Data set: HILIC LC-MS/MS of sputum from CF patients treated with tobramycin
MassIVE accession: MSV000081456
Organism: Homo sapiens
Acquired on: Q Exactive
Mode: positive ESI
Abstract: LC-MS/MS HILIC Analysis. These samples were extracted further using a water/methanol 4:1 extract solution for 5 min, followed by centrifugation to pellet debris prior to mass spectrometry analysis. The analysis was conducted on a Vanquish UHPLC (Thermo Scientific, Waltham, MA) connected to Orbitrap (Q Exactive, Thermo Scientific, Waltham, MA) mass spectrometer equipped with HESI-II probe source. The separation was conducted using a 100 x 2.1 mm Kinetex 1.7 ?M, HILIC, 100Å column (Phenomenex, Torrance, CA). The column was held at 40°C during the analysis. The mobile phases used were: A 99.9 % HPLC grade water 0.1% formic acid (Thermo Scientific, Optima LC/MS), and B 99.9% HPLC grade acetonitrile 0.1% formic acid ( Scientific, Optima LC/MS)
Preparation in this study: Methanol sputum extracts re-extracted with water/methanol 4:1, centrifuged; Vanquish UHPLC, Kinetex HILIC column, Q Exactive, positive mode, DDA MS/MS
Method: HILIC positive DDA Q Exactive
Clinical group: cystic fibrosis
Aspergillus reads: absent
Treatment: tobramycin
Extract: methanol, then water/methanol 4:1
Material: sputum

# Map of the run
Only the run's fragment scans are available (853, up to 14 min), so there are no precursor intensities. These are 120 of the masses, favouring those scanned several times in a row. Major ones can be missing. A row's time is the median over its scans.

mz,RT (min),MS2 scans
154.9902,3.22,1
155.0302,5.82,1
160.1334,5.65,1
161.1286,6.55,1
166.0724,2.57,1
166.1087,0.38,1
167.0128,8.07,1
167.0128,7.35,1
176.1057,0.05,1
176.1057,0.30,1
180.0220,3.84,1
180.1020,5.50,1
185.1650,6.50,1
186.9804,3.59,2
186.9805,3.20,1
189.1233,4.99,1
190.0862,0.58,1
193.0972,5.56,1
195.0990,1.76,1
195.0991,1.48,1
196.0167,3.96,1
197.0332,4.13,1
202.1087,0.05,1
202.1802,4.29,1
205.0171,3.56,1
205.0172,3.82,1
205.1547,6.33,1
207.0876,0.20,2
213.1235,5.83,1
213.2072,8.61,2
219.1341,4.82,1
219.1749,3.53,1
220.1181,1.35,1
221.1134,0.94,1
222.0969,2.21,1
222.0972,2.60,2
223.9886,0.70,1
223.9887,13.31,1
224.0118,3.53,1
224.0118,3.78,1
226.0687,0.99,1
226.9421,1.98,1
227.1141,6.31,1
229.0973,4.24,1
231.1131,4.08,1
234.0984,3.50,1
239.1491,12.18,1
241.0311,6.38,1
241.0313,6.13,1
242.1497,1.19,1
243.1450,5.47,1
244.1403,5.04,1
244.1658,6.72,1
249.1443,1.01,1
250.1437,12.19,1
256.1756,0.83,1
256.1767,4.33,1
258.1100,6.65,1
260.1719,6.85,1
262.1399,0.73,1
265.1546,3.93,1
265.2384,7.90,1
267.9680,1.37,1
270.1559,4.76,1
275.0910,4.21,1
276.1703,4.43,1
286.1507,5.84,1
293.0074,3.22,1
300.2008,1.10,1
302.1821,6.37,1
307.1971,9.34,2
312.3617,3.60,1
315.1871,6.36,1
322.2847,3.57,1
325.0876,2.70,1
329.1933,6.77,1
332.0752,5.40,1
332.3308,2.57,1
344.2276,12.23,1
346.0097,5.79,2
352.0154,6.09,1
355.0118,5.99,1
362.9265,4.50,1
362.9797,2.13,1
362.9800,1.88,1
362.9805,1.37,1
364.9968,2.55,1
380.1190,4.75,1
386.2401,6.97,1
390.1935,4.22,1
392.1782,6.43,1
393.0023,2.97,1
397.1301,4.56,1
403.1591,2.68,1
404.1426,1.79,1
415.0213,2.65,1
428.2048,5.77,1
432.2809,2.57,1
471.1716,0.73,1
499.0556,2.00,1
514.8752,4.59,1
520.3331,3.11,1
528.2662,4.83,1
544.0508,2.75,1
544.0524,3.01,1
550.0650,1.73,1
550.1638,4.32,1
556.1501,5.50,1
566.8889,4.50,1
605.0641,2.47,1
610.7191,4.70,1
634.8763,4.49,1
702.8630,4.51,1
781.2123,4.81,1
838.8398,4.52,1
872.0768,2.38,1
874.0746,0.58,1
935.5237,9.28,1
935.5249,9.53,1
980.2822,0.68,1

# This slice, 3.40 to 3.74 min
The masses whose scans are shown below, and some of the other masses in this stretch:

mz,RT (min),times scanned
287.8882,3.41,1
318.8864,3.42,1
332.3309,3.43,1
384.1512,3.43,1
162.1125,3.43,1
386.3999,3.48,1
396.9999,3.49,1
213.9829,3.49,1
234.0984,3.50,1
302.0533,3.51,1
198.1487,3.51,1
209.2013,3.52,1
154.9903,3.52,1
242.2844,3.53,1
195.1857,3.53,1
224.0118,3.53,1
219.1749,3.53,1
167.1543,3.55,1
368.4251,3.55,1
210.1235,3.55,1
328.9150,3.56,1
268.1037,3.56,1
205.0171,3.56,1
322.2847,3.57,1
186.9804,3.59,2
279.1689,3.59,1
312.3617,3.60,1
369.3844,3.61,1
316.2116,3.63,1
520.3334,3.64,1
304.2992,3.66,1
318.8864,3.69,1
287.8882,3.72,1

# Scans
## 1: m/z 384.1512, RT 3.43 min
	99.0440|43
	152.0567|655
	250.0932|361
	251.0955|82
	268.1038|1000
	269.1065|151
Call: Ion C15H22N5O7+, likely [M+H]+ of C15H21N5O7; structure open. Class: Purine nucleosides.
Assigned peaks: 268.1038 C10H14N5O4+ (C5H8O3 lost) | 250.0932 C10H12N5O3+ (C5H10O4 lost) | 152.0567 C5H6N5O+ | 99.0440 C5H7O2+

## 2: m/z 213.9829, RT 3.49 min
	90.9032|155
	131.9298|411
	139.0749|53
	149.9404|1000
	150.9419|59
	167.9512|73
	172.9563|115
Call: Reads as inorganic or metal-containing ion.

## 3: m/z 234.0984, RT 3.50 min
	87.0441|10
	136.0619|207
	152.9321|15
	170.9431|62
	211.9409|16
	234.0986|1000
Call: Best ion formula, uncertain: C10H12N5O2+.
Assigned peaks: 234.0986 precursor | 136.0619 C5H6N5+ (C5H6O2 lost) | 87.0441 C4H7O2+ (C6H5N5 lost)

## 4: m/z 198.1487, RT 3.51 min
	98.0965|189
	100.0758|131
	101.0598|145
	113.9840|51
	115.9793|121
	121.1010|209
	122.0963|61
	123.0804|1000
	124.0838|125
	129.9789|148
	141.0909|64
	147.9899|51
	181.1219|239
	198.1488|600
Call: The ion is C11H20NO2+.
Assigned peaks: 198.1488 precursor | 181.1219 C11H17O2+ (NH3 lost) | 141.0909 C8H13O2+ (C3H7N lost) | 123.0804 C8H11O+ (C3H9NO lost) | 122.0963 C8H12N+ (C3H8O2 lost) | 121.1010 C9H13+ (C2H7NO2 lost) | 101.0598 C5H9O2+ (C6H11N lost) | 100.0758 C5H10NO+ (C6H10O lost) | 98.0965 C6H12N+ (C5H8O2 lost)

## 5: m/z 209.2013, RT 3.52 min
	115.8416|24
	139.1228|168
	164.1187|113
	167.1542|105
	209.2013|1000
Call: Ion C13H25N2+, likely [M+H]+ of C13H24N2; structure open.
Assigned peaks: 209.2013 precursor | 167.1542 C10H19N2+ (C3H6 lost) | 139.1228 C8H15N2+ (C5H10 lost)
Structure candidates for C13H25N2 [M]+, most likely first: 2-ethyl-1-pentyl-3-propylimidazol-3-ium, CCCCCn1cc[n+](CCC)c1CC, p=0.12 | 2-ethyl-1-pentyl-3-propan-2-ylimidazol-1-ium, CCCCC[n+]1ccn(C(C)C)c1CC, p=0.03 | something else, p=0.85

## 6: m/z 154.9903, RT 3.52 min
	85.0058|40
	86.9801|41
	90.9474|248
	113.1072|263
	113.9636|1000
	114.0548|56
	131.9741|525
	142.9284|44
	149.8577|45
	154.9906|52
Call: Reads as inorganic or metal-containing ion.

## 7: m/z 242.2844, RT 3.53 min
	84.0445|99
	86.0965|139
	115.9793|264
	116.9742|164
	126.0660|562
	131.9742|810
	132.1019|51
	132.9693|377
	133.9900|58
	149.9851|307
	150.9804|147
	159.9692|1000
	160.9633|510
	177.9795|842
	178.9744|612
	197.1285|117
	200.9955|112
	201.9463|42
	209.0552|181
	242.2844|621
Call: Reads as inorganic or metal-containing ion.

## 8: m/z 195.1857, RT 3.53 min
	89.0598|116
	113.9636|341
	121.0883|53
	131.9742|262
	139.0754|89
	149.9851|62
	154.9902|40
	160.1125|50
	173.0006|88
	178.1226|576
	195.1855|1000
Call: Formula: undetermined. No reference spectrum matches.

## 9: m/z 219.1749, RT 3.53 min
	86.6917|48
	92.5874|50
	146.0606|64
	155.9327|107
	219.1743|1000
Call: Best ion formula, uncertain: C15H23O+. This scan alone may not settle the call.

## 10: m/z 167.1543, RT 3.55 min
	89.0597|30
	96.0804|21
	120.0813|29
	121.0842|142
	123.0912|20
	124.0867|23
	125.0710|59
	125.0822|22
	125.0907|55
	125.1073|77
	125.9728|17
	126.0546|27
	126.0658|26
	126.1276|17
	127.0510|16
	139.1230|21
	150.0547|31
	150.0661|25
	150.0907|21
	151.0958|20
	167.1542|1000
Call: The ion is C10H19N2+. This scan alone may not settle the call.

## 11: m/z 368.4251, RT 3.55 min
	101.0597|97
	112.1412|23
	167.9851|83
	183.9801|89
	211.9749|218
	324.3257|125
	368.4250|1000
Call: Best ion formula, uncertain: C25H54N+.

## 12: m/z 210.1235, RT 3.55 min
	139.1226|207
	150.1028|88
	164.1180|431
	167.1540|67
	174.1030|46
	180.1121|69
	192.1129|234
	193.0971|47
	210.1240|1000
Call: The ion is C10H16N3O2+.
Assigned peaks: 210.1240 precursor | 193.0971 C10H13N2O2+ (NH3 lost) | 192.1129 C10H14N3O+ (H2O lost) | 174.1030 C10H12N3+ (2 H2O lost) | 164.1180 C9H14N3+ (CH2O2 lost) | 150.1028 C8H12N3+ (C2H4O2 lost) | 139.1226 C8H15N2+ (C2HNO2 lost)

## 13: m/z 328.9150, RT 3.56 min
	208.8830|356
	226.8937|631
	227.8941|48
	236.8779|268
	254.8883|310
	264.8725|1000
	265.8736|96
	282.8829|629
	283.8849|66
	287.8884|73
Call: Reads as inorganic or metal-containing ion.

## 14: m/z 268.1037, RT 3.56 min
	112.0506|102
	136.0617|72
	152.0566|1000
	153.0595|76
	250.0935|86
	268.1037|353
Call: Ion C10H14N5O4+, likely [M+H]+ of C10H13N5O4; structure open.
Assigned peaks: 268.1037 precursor | 250.0935 C10H12N5O3+ (H2O lost) | 152.0566 C5H6N5O+ (C5H8O3 lost) | 136.0617 C5H6N5+ (C5H8O4 lost) | 112.0506 C4H6N3O+ (C6H8N2O3 lost)
Structure candidates for C10H13N5O4 [M+H]+, most likely first: 2'-Deoxyguanosine, N=c1nc(O)c2ncn(C3CC(O)C(CO)O3)c2[nH]1, p=0.14 | something else, p=0.86

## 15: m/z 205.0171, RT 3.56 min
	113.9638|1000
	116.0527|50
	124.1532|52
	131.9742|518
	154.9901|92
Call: Reads as inorganic or metal-containing ion.

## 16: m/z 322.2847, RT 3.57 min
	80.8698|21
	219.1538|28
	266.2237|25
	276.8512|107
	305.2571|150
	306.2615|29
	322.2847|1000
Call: The ion is C19H36N3O+. This scan alone may not settle the call.

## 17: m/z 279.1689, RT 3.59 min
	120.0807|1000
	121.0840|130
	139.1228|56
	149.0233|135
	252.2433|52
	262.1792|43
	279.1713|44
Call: Ion C15H23N2O3+, likely [M+H]+ of C15H22N2O3; structure open. Class: Carboxylic acids and derivatives.
Assigned peaks: 279.1713 precursor | 149.0233 C8H5O3+ (C7H18N2 lost) | 139.1228 C8H15N2+ (C7H8O3 lost) | 120.0807 C8H10N+ (C7H13NO3 lost)

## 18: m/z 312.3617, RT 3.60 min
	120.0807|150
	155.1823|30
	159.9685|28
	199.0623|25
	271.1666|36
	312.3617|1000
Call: Best ion formula, uncertain: C21H46N+. This scan alone may not settle the call.

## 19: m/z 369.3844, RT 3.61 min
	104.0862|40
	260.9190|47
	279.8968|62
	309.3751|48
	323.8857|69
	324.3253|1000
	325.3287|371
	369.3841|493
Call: Ion C23H49N2O+, likely [M+H]+ of C23H48N2O; structure open.
Assigned peaks: 369.3841 precursor | 324.3253 C21H42NO+ (C2H7N lost)
Structure candidates for C23H48N2O [M+H]+, most likely first: Stearamidopropyl dimethylamine, CCCCCCCCCCCCCCCCCC(=O)NCCCN(C)C, p=0.46 | N-[3-(dimethylamino)propyl]-16-methylheptadecanamide, CC(C)CCCCCCCCCCCCCCC(=O)NCCCN(C)C, p=0.15 | N-[1-(dimethylamino)propan-2-yl]octadecanamide, CCCCCCCCCCCCCCCCCC(=O)NC(C)CN(C)C, p=0.05 | N-[3-(ethylamino)propyl]octadecanamide, CCCCCCCCCCCCCCCCCC(=O)NCCCNCC, p=0.03 | something else, p=0.31

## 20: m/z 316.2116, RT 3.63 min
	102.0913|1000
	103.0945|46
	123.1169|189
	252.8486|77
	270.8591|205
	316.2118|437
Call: Ion C16H30NO5+, likely [M+H]+ of C16H29NO5; structure open.
Assigned peaks: 316.2118 precursor | 123.1169 C9H15+ (C7H15NO5 lost) | 102.0913 C5H12NO+
Structure candidates for C16H29NO5 [M+H]+, most likely first: COC(=O)CCC(=O)OCCN1C(C)(C)CC(O)CC1(C)C, p=0.11 | CC1(C)CC(OC(=O)CCCC(=O)O)CC(C)(C)N1CCO (in silico), p=0.03 | COC(=O)CCC(=O)OC1CC(C)(C)N(CCO)C(C)(C)C1 (in silico), p=0.03 | something else, p=0.83

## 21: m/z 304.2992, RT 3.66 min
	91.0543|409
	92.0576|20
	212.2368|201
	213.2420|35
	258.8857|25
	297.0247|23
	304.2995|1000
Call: [M]+ of C21H38N: Benzododecinium, CCCCCCCCCCCC[N+](C)(C)Cc1ccccc1, or an isomer much like it. Class: Benzene and substituted derivatives.
Assigned peaks: 304.2995 precursor | 212.2368 C14H30N+ (C7H8 lost) | 91.0543 C7H7+

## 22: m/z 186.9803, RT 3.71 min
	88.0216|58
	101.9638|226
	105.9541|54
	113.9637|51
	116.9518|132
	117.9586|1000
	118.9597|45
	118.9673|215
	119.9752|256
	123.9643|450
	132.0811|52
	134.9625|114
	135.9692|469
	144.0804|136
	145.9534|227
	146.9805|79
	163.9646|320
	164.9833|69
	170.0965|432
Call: Reads as inorganic or metal-containing ion.

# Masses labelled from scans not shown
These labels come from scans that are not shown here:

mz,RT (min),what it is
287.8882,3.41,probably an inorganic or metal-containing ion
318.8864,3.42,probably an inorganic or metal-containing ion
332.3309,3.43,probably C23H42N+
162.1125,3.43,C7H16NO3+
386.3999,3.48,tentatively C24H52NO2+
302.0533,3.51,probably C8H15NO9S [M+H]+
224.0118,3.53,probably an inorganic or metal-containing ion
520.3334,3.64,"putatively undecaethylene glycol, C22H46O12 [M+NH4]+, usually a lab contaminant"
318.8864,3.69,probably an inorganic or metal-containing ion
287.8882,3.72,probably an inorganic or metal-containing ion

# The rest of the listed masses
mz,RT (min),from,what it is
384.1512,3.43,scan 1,probably C15H21N5O7 [M+H]+
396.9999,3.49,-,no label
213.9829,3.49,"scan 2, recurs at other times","probably an inorganic or metal-containing ion (perhaps background, or a peak's tail)"
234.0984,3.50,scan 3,tentatively C10H12N5O2+
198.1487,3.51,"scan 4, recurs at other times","C11H20NO2+ (perhaps background, or a peak's tail)"
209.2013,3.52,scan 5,probably C13H24N2 [M+H]+
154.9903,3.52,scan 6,probably an inorganic or metal-containing ion
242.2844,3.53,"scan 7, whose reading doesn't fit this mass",no label
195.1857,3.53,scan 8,no label
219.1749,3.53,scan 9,tentatively C15H23O+
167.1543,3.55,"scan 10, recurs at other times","probably C10H19N2+ (perhaps background, or a peak's tail)"
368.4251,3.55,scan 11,tentatively C25H54N+
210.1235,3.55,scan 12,C10H16N3O2+
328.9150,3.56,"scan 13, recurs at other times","probably an inorganic or metal-containing ion (perhaps background, or a peak's tail)"
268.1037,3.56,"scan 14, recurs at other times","probably C10H13N5O4 [M+H]+ (perhaps background, or a peak's tail)"
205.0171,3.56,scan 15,probably an inorganic or metal-containing ion
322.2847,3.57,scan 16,probably C19H36N3O+
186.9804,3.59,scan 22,probably an inorganic or metal-containing ion
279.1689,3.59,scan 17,probably C15H22N2O3 [M+H]+
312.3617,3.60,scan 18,tentatively C21H46N+
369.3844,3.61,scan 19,probably C23H48N2O [M+H]+
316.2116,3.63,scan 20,probably C16H29NO5 [M+H]+
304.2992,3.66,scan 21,"Benzododecinium or an isomer, C21H38N [M]+, usually a lab contaminant"